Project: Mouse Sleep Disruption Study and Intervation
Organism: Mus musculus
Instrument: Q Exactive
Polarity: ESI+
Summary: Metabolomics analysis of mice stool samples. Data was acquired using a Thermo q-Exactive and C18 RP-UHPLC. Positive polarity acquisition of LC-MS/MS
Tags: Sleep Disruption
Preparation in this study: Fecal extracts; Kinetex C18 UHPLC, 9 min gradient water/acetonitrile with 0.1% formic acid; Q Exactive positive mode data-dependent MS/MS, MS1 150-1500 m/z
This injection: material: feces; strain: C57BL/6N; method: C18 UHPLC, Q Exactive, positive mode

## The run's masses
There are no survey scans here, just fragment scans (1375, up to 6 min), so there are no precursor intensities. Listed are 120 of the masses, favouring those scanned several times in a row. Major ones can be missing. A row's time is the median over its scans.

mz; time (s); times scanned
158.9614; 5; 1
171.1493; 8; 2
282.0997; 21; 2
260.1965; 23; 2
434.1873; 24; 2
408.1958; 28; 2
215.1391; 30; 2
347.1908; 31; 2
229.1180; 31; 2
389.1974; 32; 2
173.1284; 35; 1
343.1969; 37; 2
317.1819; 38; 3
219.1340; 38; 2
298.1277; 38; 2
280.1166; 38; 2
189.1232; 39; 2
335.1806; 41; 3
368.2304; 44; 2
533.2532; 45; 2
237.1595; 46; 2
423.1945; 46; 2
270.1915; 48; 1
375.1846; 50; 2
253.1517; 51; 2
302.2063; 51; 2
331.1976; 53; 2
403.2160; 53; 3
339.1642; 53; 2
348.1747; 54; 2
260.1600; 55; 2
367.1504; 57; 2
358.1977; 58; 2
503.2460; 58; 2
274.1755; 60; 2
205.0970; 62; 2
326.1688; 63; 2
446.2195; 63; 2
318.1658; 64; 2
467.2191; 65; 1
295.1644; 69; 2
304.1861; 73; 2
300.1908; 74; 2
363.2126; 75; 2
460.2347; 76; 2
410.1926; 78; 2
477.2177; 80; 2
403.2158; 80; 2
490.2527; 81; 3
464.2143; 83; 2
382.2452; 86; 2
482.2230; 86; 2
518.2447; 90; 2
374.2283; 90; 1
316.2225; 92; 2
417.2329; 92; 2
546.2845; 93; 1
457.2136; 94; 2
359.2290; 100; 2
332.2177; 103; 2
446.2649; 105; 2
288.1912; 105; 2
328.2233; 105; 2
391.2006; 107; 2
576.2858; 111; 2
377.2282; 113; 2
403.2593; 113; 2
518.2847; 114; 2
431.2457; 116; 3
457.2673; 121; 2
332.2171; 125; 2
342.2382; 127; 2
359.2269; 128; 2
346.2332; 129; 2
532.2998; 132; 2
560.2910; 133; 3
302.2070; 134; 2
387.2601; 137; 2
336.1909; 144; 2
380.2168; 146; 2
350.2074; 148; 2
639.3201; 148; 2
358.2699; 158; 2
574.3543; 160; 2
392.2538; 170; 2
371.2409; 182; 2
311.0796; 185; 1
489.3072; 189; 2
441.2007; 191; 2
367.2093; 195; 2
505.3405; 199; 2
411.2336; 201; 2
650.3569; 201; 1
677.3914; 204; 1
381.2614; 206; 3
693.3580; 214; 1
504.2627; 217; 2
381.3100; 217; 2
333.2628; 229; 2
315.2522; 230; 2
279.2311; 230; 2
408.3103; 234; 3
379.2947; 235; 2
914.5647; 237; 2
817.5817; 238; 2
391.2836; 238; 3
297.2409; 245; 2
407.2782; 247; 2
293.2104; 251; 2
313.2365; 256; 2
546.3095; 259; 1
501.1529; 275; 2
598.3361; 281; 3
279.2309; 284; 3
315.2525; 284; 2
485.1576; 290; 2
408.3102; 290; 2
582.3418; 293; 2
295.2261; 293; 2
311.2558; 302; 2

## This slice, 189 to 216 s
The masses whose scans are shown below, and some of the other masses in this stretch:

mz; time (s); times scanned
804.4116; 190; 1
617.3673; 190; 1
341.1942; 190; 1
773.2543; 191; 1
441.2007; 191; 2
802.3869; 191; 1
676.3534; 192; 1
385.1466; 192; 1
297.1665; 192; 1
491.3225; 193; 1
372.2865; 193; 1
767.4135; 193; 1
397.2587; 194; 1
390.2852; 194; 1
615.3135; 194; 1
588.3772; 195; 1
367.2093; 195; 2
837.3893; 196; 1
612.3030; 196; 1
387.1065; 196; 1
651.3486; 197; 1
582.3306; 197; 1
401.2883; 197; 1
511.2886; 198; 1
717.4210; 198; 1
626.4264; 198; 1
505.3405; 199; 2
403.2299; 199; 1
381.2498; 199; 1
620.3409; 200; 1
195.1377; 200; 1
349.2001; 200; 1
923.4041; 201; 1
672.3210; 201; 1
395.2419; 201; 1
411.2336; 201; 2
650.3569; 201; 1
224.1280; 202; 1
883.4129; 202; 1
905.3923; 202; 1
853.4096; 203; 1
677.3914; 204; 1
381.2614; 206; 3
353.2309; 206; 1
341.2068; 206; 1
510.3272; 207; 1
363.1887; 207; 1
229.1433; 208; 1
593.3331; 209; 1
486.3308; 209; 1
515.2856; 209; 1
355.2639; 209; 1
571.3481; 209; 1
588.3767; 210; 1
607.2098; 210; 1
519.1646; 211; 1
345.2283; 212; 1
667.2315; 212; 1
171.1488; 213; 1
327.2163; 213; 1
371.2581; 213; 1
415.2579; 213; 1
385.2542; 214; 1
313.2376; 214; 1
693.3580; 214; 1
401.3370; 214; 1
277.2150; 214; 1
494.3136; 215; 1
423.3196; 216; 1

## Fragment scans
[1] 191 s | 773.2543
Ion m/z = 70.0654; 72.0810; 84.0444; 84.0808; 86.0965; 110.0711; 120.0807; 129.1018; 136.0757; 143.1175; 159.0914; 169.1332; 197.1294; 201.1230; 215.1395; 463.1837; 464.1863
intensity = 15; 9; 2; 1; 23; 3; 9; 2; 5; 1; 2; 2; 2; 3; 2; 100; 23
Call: Small ions: 86.0965 C5H12N+, 72.0810 C4H10N+, 70.0654 C4H8N+. Often a marker: 86.0965 (leucine or isoleucine immonium), 70.0654 (proline immonium); isomers are possible. Formula: undetermined. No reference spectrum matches.

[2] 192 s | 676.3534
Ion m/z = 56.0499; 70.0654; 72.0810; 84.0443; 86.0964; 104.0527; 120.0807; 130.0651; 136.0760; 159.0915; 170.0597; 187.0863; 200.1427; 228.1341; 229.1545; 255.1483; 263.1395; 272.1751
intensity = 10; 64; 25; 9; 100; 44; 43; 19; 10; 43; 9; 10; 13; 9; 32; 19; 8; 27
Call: Small ions: 159.0915 C10H11N2+, 130.0651 C9H8N+, 86.0964 C5H12N+, 84.0443 C4H6NO+, 72.0810 C4H10N+, 70.0654 C4H8N+, 56.0499 C3H6N+. Often a marker: 159.0915 (tryptophan immonium), 130.0651 (indole methylene), 86.0964 (leucine or isoleucine immonium); isomers are possible. Formula: undetermined. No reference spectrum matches.

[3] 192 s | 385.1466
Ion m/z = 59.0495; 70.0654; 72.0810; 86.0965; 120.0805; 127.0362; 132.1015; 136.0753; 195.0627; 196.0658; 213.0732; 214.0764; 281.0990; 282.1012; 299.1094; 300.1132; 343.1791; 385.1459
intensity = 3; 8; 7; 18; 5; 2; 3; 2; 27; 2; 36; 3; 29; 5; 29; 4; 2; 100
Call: Small ions: 86.0965 C5H12N+, 72.0810 C4H10N+, 70.0654 C4H8N+, 59.0495 C3H7O+. Often a marker: 86.0965 (leucine or isoleucine immonium), 70.0654 (proline immonium); isomers are possible. Formula: undetermined. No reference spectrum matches.

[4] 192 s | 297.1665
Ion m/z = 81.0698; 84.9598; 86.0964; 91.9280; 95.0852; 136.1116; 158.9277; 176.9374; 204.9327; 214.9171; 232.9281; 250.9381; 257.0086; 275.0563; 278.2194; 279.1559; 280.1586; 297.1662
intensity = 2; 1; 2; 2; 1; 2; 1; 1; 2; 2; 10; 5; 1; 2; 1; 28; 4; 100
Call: C14H26NaO5+; most likely C14H26O5 as [M+Na]+. No structure assigned. (p = 0.74).
Fragment ions:
81.0698 C6H9+
95.0852 C7H11+
279.1559 C14H24NaO4+ (loss of H2O)
297.1662 C14H26NaO5+ (precursor)
Structure candidates for C14H26O5 [M+Na]+, most likely first:
0.05 5-hydroxytetradecanedioic acid, O=C(O)CCCCCCCCC(O)CCCC(=O)O
0.04 7-hydroxytetradecanedioic acid, O=C(O)CCCCCCC(O)CCCCCC(=O)O
0.04 3-hydroxytetradecanedioic acid, O=C(O)CCCCCCCCCCC(O)CC(=O)O
0.87 other

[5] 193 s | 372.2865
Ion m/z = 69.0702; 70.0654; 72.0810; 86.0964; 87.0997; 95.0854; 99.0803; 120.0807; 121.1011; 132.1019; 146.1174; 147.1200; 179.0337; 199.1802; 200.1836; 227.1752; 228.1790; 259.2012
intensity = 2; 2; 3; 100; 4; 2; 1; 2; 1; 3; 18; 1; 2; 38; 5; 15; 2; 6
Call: C19H38N3O4+; most likely C19H37N3O4 as [M+H]+. No structure assigned. This scan alone may not settle the call. (p = 0.79).
Fragment ions:
86.0964 C5H12N+
146.1174 C7H16NO2+
199.1802 C11H23N2O+
227.1752 C12H23N2O2+
259.2012 C13H27N2O3+

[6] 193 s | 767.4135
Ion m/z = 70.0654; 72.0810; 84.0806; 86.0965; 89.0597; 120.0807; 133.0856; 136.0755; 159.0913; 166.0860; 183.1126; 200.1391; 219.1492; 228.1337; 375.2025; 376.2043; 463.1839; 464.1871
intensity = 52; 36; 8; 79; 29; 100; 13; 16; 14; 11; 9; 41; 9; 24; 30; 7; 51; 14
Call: Small ions: 159.0913 C10H11N2+, 89.0597 C4H9O2+, 86.0965 C5H12N+, 84.0806 C5H10N+, 72.0810 C4H10N+, 70.0654 C4H8N+. Often a marker: 89.0597 (polyethylene glycol unit), 86.0965 (leucine or isoleucine immonium), 70.0654 (proline immonium); isomers are possible. Formula: undetermined. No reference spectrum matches.

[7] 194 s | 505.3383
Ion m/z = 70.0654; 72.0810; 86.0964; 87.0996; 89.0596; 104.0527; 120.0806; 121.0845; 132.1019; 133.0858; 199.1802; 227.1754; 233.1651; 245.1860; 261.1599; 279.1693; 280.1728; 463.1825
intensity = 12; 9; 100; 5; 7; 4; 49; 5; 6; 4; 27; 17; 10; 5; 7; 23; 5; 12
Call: [M+H]+ of C27H44N4O5; a weak lead is CC(C)CC(N)C(=O)NC(CC(C)C)C(=O)NC(CC(C)C)C(=O)NC(Cc1ccccc1)C(=O)O or something close to it. (p = 0.52).
Fragment ions:
70.0654 C4H8N+
72.0810 C4H10N+
86.0964 C5H12N+
132.1019 C6H14NO2+
199.1802 C11H23N2O+
227.1754 C12H23N2O2+
233.1651 C14H21N2O+
245.1860 C12H25N2O3+
261.1599 C15H21N2O2+
279.1693 C15H23N2O3+
Structure candidates for C27H44N4O5 [M+H]+, most likely first:
0.15 CC(C)CC(N)C(=O)NC(CC(C)C)C(=O)NC(CC(C)C)C(=O)NC(Cc1ccccc1)C(=O)O
0.06 CCC(C)C(N)C(=O)NC(C(=O)NC(C(=O)NC(Cc1ccccc1)C(=O)O)C(C)CC)C(C)CC
0.79 other

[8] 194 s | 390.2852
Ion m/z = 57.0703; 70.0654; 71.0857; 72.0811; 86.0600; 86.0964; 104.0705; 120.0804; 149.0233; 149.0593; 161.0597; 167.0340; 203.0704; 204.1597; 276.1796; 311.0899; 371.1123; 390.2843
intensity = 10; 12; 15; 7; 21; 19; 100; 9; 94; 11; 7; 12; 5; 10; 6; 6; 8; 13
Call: Small ions: 104.0705 C4H10NO2+, 86.0964 C5H12N+, 86.0600 C4H8NO+, 72.0811 C4H10N+, 71.0857 C5H11+, 70.0654 C4H8N+, 57.0703 C4H9+. Often a marker: 86.0964 (leucine or isoleucine immonium); isomers are possible. Formula: undetermined. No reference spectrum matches.

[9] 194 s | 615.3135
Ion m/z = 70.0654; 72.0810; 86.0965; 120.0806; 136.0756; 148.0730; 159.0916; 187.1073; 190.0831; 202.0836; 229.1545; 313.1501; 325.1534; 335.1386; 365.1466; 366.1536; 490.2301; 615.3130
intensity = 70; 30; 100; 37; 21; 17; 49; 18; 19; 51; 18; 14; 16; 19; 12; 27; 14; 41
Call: Tentatively Urobilinogen, CCC1=C(C)C(Cc2[nH]c(Cc3[nH]c(CC4NC(=O)C(C)=C4CC)c(C)c3CCC(=O)O)c(CCC(=O)O)c2C)NC1=O (C33H44N4O6, [M+Na]+). (p = 0.54).
Fragment ions:
70.0654 C4H8N+
72.0810 C4H10N+
86.0965 C5H12N+
148.0730 C7H11NNaO+
159.0916 C10H11N2+
187.1073 C8H15N2O3+
190.0831 C9H13NNaO2+
202.0836 C10H13NNaO2+
229.1545 C11H21N2O3+
313.1501 C13H21N4O5+
490.2301 C26H33N3NaO5+
615.3130 C33H44N4NaO6+ (precursor)
Structure candidates for C33H44N4O6 [M+Na]+, most likely first:
0.54 Urobilinogen, CCC1=C(C)C(Cc2[nH]c(Cc3[nH]c(CC4NC(=O)C(C)=C4CC)c(C)c3CCC(=O)O)c(CCC(=O)O)c2C)NC1=O
0.09 CCC1=C(C)C(Cc2[nH]c(Cc3[nH]c(CC4NC(=O)C(CC)=C4C)c(C)c3CCC(=O)O)c(CCC(=O)O)c2C)NC1=O
0.37 other

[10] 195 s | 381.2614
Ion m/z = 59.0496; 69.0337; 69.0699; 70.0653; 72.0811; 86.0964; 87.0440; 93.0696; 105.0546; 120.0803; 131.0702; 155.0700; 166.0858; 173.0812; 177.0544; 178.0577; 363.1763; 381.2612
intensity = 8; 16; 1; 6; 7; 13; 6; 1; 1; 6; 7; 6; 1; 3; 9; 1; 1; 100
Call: Small ions: 155.0700 C8H11O3+, 131.0702 C6H11O3+, 105.0546 C4H9O3+, 93.0696 C7H9+, 87.0440 C4H7O2+, 86.0964 C5H12N+, 72.0811 C4H10N+, 70.0653 C4H8N+, 69.0699 C5H9+, 69.0337 C4H5O+, 59.0496 C3H7O+. Often a marker: 86.0964 (leucine or isoleucine immonium), 70.0653 (proline immonium); isomers are possible. Formula: undetermined. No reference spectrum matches.

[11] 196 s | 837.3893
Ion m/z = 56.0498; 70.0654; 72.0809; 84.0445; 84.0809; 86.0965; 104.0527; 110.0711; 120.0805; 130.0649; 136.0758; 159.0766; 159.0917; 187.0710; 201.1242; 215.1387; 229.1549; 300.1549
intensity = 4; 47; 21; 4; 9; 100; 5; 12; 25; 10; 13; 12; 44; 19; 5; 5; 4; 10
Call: Small ions: 159.0917 C10H11N2+, 159.0766 C6H11N2O3+, 130.0649 C9H8N+, 110.0711 C5H8N3+, 86.0965 C5H12N+, 84.0809 C5H10N+, 72.0809 C4H10N+, 70.0654 C4H8N+. Often a marker: 159.0917 (tryptophan immonium), 86.0965 (leucine or isoleucine immonium), 70.0654 (proline immonium); isomers are possible. Formula: undetermined. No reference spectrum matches.

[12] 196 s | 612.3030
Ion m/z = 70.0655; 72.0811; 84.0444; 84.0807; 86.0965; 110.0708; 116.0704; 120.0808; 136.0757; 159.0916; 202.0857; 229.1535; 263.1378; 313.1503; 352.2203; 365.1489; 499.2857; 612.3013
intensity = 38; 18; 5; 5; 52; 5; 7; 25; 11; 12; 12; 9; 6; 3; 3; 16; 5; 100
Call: Best ion formula, uncertain: C34H43N3NaO6+. Another ion of the same compound would help confirm this. (p = 0.66).
Fragment ions:
70.0655 C4H8N+
72.0811 C4H10N+
84.0444 C4H6NO+
84.0807 C5H10N+
86.0965 C5H12N+
110.0708 C5H8N3+
116.0704 C5H10NO2+
159.0916 C10H11N2+
202.0857 C12H12NO2+
229.1535 C11H21N2O3+
263.1378 C14H19N2O3+
313.1503 C16H22N2NaO3+
352.2203 C16H31N3NaO4+
365.1489 C21H21N2O4+
499.2857 C33H39O4+
612.3013 C34H43N3NaO6+ (precursor)

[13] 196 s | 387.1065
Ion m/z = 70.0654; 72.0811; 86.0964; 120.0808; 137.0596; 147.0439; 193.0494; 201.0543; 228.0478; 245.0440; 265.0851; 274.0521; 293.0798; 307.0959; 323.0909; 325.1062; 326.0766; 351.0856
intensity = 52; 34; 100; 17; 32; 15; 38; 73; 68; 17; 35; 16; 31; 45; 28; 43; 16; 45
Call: Mass differences fit 2 H2O to 351.0856, CH2O2 + H2O to 323.0909. Small ions: 86.0964 C5H12N+, 72.0811 C4H10N+, 70.0654 C4H8N+. Often a marker: 86.0964 (leucine or isoleucine immonium), 70.0654 (proline immonium); isomers are possible. Formula: undetermined. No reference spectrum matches.

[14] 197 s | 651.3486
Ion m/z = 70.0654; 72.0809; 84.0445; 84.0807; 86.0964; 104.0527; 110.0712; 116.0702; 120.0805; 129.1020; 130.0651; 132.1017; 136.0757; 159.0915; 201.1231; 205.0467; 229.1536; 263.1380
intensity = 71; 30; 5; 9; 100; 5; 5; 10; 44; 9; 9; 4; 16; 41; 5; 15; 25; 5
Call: Best ion formula, uncertain: C34H47N6O7+. (p = 0.69).
Fragment ions:
70.0654 C4H8N+
72.0809 C4H10N+
84.0445 C4H6NO+
84.0807 C5H10N+
86.0964 C5H12N+
110.0712 C5H8N3+
116.0702 C5H10NO2+
130.0651 C9H8N+
132.1017 C6H14NO2+
159.0915 C10H11N2+
201.1231 C9H17N2O3+
205.0467 C7H5N6O2+
229.1536 C11H21N2O3+
263.1380 C14H19N2O3+

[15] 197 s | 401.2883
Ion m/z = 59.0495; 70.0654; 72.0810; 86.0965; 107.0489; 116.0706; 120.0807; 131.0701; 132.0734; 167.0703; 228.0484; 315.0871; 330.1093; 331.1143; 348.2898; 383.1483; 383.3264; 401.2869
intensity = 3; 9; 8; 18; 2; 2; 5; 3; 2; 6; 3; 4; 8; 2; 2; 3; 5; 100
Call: Small ions: 131.0701 C6H11O3+, 116.0706 C5H10NO2+, 86.0965 C5H12N+, 72.0810 C4H10N+, 70.0654 C4H8N+, 59.0495 C3H7O+. Often a marker: 86.0965 (leucine or isoleucine immonium), 70.0654 (proline immonium); isomers are possible. Formula: undetermined. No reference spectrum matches.

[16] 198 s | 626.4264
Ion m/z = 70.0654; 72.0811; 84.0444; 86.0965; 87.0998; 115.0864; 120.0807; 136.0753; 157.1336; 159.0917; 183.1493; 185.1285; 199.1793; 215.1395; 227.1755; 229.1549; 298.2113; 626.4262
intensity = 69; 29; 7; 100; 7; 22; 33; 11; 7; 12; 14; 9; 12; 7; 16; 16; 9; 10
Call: Best ion formula, uncertain: C30H56N7O7+. This scan alone may not settle the call. (p = 0.82).
Fragment ions:
70.0654 C4H8N+
72.0811 C4H10N+
84.0444 C4H6NO+
86.0965 C5H12N+
115.0864 C5H11N2O+
157.1336 C8H17N2O+
159.0917 C10H11N2+
183.1493 C10H19N2O+
185.1285 C9H17N2O2+
215.1395 C10H19N2O3+
227.1755 C12H23N2O2+
229.1549 C11H21N2O3+
298.2113 C15H28N3O3+
626.4262 C30H56N7O7+ (precursor)

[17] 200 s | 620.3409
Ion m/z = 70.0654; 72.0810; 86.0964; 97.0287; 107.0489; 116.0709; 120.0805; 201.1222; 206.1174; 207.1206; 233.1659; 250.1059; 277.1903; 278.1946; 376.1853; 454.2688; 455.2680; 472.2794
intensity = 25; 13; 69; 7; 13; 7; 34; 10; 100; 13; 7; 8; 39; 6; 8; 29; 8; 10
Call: Small ions: 116.0709 C5H10NO2+, 97.0287 C5H5O2+, 86.0964 C5H12N+, 72.0810 C4H10N+, 70.0654 C4H8N+. Often a marker: 86.0964 (leucine or isoleucine immonium), 70.0654 (proline immonium); isomers are possible. Formula: undetermined. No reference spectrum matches.

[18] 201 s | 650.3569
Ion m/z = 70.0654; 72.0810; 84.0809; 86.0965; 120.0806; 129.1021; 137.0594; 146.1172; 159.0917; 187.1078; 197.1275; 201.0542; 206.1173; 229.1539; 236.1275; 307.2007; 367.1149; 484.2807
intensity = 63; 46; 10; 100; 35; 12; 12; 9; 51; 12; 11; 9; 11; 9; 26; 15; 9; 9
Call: Small ions: 159.0917 C10H11N2+, 86.0965 C5H12N+, 84.0809 C5H10N+, 72.0810 C4H10N+, 70.0654 C4H8N+. Often a marker: 159.0917 (tryptophan immonium), 86.0965 (leucine or isoleucine immonium), 70.0654 (proline immonium); isomers are possible. Formula: undetermined. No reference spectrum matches.

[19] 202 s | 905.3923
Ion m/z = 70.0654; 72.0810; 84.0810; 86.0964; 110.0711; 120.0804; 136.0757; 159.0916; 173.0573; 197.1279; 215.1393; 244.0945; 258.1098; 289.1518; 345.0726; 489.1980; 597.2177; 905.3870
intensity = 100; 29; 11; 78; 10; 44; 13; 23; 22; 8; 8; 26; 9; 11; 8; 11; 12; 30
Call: Small ions: 159.0916 C10H11N2+, 110.0711 C5H8N3+, 86.0964 C5H12N+, 84.0810 C5H10N+, 72.0810 C4H10N+, 70.0654 C4H8N+. Often a marker: 159.0916 (tryptophan immonium), 86.0964 (leucine or isoleucine immonium), 70.0654 (proline immonium); isomers are possible. Formula: undetermined. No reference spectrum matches.

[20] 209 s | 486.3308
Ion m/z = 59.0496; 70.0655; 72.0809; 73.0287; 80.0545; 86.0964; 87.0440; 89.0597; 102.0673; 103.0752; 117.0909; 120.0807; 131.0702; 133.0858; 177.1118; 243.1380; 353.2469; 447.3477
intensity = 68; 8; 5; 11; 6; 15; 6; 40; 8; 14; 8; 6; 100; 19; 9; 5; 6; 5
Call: Small ions: 133.0858 C6H13O3+, 131.0702 C6H11O3+, 117.0909 C6H13O2+, 103.0752 C5H11O2+, 89.0597 C4H9O2+, 87.0440 C4H7O2+, 86.0964 C5H12N+, 73.0287 C3H5O2+, 72.0809 C4H10N+, 70.0655 C4H8N+, 59.0496 C3H7O+. Often a marker: 133.0858 (polyethylene glycol unit), 89.0597 (polyethylene glycol unit); isomers are possible. Formula: undetermined. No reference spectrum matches.

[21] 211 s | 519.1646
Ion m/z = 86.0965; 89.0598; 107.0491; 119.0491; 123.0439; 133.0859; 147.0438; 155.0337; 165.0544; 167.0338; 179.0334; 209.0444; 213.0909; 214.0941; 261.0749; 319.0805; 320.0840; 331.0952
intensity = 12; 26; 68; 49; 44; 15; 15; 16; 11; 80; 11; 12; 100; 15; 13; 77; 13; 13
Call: Small ions: 133.0859 C6H13O3+, 123.0439 C7H7O2+, 107.0491 C7H7O+, 89.0598 C4H9O2+, 86.0965 C5H12N+. Often a marker: 133.0859 (polyethylene glycol unit), 89.0598 (polyethylene glycol unit); isomers are possible. Formula: undetermined. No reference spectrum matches.

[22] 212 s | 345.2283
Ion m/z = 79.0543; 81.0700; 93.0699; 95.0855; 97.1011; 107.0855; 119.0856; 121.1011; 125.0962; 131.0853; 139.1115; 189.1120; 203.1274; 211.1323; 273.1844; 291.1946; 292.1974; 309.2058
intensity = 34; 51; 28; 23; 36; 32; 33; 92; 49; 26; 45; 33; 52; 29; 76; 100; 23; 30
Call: Small ions: 139.1115 C9H15O+, 131.0853 C10H11+, 125.0962 C8H13O+, 121.1011 C9H13+, 119.0856 C9H11+, 107.0855 C8H11+, 97.1011 C7H13+, 95.0855 C7H11+, 93.0699 C7H9+, 81.0700 C6H9+, 79.0543 C6H7+. Formula: undetermined. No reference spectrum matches.

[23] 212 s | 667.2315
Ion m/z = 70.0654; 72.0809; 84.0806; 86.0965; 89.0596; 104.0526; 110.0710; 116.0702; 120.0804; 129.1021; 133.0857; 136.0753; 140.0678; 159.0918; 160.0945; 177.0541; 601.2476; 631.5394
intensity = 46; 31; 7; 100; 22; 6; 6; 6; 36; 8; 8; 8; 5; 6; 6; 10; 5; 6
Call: Small ions: 159.0918 C10H11N2+, 133.0857 C6H13O3+, 116.0702 C5H10NO2+, 110.0710 C5H8N3+, 89.0596 C4H9O2+, 86.0965 C5H12N+, 84.0806 C5H10N+, 72.0809 C4H10N+, 70.0654 C4H8N+. Often a marker: 89.0596 (polyethylene glycol unit), 86.0965 (leucine or isoleucine immonium), 70.0654 (proline immonium); isomers are possible. Formula: undetermined. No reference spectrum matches.

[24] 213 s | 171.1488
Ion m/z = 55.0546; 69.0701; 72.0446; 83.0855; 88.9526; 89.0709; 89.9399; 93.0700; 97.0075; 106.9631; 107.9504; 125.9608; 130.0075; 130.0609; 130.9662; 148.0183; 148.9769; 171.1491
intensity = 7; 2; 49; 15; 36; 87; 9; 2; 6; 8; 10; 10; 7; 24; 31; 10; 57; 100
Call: The ion is C9H19N2O+.

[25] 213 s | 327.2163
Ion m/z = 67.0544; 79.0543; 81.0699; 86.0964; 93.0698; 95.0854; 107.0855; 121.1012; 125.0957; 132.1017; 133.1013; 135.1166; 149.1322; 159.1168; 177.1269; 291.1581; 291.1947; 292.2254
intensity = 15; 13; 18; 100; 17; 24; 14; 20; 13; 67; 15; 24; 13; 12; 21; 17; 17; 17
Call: Mass differences fit 2 H2O to 291.1947. Small ions: 149.1322 C11H17+, 135.1166 C10H15+, 133.1013 C10H13+, 132.1017 C6H14NO2+, 121.1012 C9H13+, 107.0855 C8H11+, 95.0854 C7H11+, 93.0698 C7H9+, 86.0964 C5H12N+, 81.0699 C6H9+, 79.0543 C6H7+, 67.0544 C5H7+. Often a marker: 86.0964 (leucine or isoleucine immonium); isomers are possible. Formula: undetermined. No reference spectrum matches.

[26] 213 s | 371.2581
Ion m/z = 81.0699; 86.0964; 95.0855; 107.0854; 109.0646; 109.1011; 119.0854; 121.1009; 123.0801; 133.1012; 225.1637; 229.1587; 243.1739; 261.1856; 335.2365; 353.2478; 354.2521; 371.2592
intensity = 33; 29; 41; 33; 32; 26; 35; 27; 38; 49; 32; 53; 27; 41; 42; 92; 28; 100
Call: Mass differences fit H2O to 353.2478, 2 H2O to 335.2365. Small ions: 133.1012 C10H13+, 121.1009 C9H13+, 119.0854 C9H11+, 109.1011 C8H13+, 109.0646 C7H9O+, 107.0854 C8H11+, 95.0855 C7H11+, 86.0964 C5H12N+, 81.0699 C6H9+. Often a marker: 86.0964 (leucine or isoleucine immonium); isomers are possible. Formula: undetermined. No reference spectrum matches.

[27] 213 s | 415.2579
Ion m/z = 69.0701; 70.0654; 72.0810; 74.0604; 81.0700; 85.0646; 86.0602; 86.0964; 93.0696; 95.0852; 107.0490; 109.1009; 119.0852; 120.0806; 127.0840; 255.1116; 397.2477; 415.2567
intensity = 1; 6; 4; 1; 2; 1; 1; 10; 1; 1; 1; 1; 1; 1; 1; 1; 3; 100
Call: Best ion formula, uncertain: C24H35N2O4+. (p = 0.78).
Fragment ions:
69.0701 C5H9+
70.0654 C4H8N+
72.0810 C4H10N+
74.0604 C3H8NO+
81.0700 C6H9+
85.0646 C5H9O+
86.0602 C4H8NO+
86.0964 C5H12N+
93.0696 C7H9+
95.0852 C7H11+
107.0490 C7H7O+
109.1009 C8H13+
119.0852 C9H11+
255.1116 C15H15N2O2+
397.2477 C24H33N2O3+ (loss of H2O)
415.2567 C24H35N2O4+ (precursor)

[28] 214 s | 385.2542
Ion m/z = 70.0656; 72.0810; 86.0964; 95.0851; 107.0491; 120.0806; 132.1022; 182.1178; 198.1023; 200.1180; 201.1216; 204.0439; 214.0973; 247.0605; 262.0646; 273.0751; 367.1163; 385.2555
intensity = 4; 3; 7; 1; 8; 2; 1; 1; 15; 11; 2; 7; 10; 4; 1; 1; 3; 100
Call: Small ions: 132.1022 C6H14NO2+, 107.0491 C7H7O+, 95.0851 C7H11+, 86.0964 C5H12N+, 72.0810 C4H10N+, 70.0656 C4H8N+. Often a marker: 86.0964 (leucine or isoleucine immonium), 70.0656 (proline immonium); isomers are possible. Formula: undetermined. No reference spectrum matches.

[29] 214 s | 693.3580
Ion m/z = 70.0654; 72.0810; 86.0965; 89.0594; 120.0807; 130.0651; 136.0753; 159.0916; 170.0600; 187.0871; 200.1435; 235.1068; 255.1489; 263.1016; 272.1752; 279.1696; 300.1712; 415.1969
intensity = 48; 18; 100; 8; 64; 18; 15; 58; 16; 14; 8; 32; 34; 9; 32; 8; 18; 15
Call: Small ions: 159.0916 C10H11N2+, 130.0651 C9H8N+, 89.0594 C4H9O2+, 86.0965 C5H12N+, 72.0810 C4H10N+, 70.0654 C4H8N+. Often a marker: 159.0916 (tryptophan immonium), 130.0651 (indole methylene), 86.0965 (leucine or isoleucine immonium); isomers are possible. Tentative formulas, best first: C35H53N2O12+, score 0.14. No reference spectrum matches.

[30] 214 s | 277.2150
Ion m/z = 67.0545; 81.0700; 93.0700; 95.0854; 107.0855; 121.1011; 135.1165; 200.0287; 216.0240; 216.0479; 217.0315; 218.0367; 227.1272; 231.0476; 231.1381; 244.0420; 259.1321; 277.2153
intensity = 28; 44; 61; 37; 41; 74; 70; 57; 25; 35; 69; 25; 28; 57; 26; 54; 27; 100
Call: Small ions: 135.1165 C10H15+, 121.1011 C9H13+, 107.0855 C8H11+, 95.0854 C7H11+, 93.0700 C7H9+, 81.0700 C6H9+, 67.0545 C5H7+. Formula: undetermined. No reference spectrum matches.

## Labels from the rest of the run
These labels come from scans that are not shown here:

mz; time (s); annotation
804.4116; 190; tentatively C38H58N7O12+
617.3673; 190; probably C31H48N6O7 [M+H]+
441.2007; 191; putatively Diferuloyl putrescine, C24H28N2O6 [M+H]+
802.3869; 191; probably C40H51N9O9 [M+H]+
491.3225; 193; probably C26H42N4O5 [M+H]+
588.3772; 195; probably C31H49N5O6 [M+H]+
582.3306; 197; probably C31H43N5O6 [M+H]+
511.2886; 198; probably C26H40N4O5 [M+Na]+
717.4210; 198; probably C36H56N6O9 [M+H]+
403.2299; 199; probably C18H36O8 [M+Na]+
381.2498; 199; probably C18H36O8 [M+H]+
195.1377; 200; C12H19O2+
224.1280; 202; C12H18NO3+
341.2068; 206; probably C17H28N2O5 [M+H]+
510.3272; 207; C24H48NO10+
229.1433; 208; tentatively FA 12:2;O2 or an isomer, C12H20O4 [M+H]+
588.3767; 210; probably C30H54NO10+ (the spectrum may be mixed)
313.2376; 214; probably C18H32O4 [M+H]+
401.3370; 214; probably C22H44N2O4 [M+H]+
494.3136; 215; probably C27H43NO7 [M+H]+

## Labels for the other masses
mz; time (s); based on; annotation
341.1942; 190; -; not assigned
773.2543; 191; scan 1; not assigned
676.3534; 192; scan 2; not assigned
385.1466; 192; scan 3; not assigned
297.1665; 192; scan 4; probably C14H26O5 [M+Na]+
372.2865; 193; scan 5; probably C19H37N3O4 [M+H]+
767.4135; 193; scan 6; not assigned
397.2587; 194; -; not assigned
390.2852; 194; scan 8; not assigned
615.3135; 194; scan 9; tentatively Urobilinogen, C33H44N4O6 [M+Na]+
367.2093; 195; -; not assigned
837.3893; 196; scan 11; not assigned
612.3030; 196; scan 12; tentatively C34H43N3NaO6+
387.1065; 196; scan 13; not assigned
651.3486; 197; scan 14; tentatively C34H47N6O7+
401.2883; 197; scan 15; not assigned
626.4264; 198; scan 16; tentatively C30H56N7O7+
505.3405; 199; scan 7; tentatively CC(C)CC(N)C(=O)NC(CC(C)C)C(=O)NC(CC(C)C)C(=O)NC(Cc1ccccc1)C(=O)O or an isomer, C27H44N4O5 [M+H]+
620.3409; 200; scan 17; not assigned
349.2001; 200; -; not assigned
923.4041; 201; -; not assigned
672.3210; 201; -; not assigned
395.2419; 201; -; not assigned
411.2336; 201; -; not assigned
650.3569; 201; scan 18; not assigned
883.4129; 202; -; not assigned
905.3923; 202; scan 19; not assigned
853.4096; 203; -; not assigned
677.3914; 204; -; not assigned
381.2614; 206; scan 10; not assigned
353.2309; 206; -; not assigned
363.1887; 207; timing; probably [M+Na]+ of the molecule that gives 341.2068 (C17H28N2O5)
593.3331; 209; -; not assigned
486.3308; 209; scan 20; not assigned
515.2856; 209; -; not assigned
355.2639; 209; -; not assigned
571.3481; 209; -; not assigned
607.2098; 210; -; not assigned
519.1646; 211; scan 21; not assigned
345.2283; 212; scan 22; not assigned
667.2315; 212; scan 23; not assigned
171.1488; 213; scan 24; probably C9H19N2O+
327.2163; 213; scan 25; not assigned
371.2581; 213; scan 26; not assigned
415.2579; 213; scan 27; tentatively C24H35N2O4+
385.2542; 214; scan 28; not assigned
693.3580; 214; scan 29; not assigned
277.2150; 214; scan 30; not assigned
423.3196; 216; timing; probably [M+Na]+ of the molecule that gives 401.3370 (C22H44N2O4)

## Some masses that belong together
- At 206 s, 2 masses probably come from one molecule, C17H28N2O5: 341.2068 [M+H]+ and 363.1887 [M+Na]+.
- At 214 s, 2 masses probably come from one molecule, C22H44N2O4: 401.3370 [M+H]+ and 423.3196 [M+Na]+.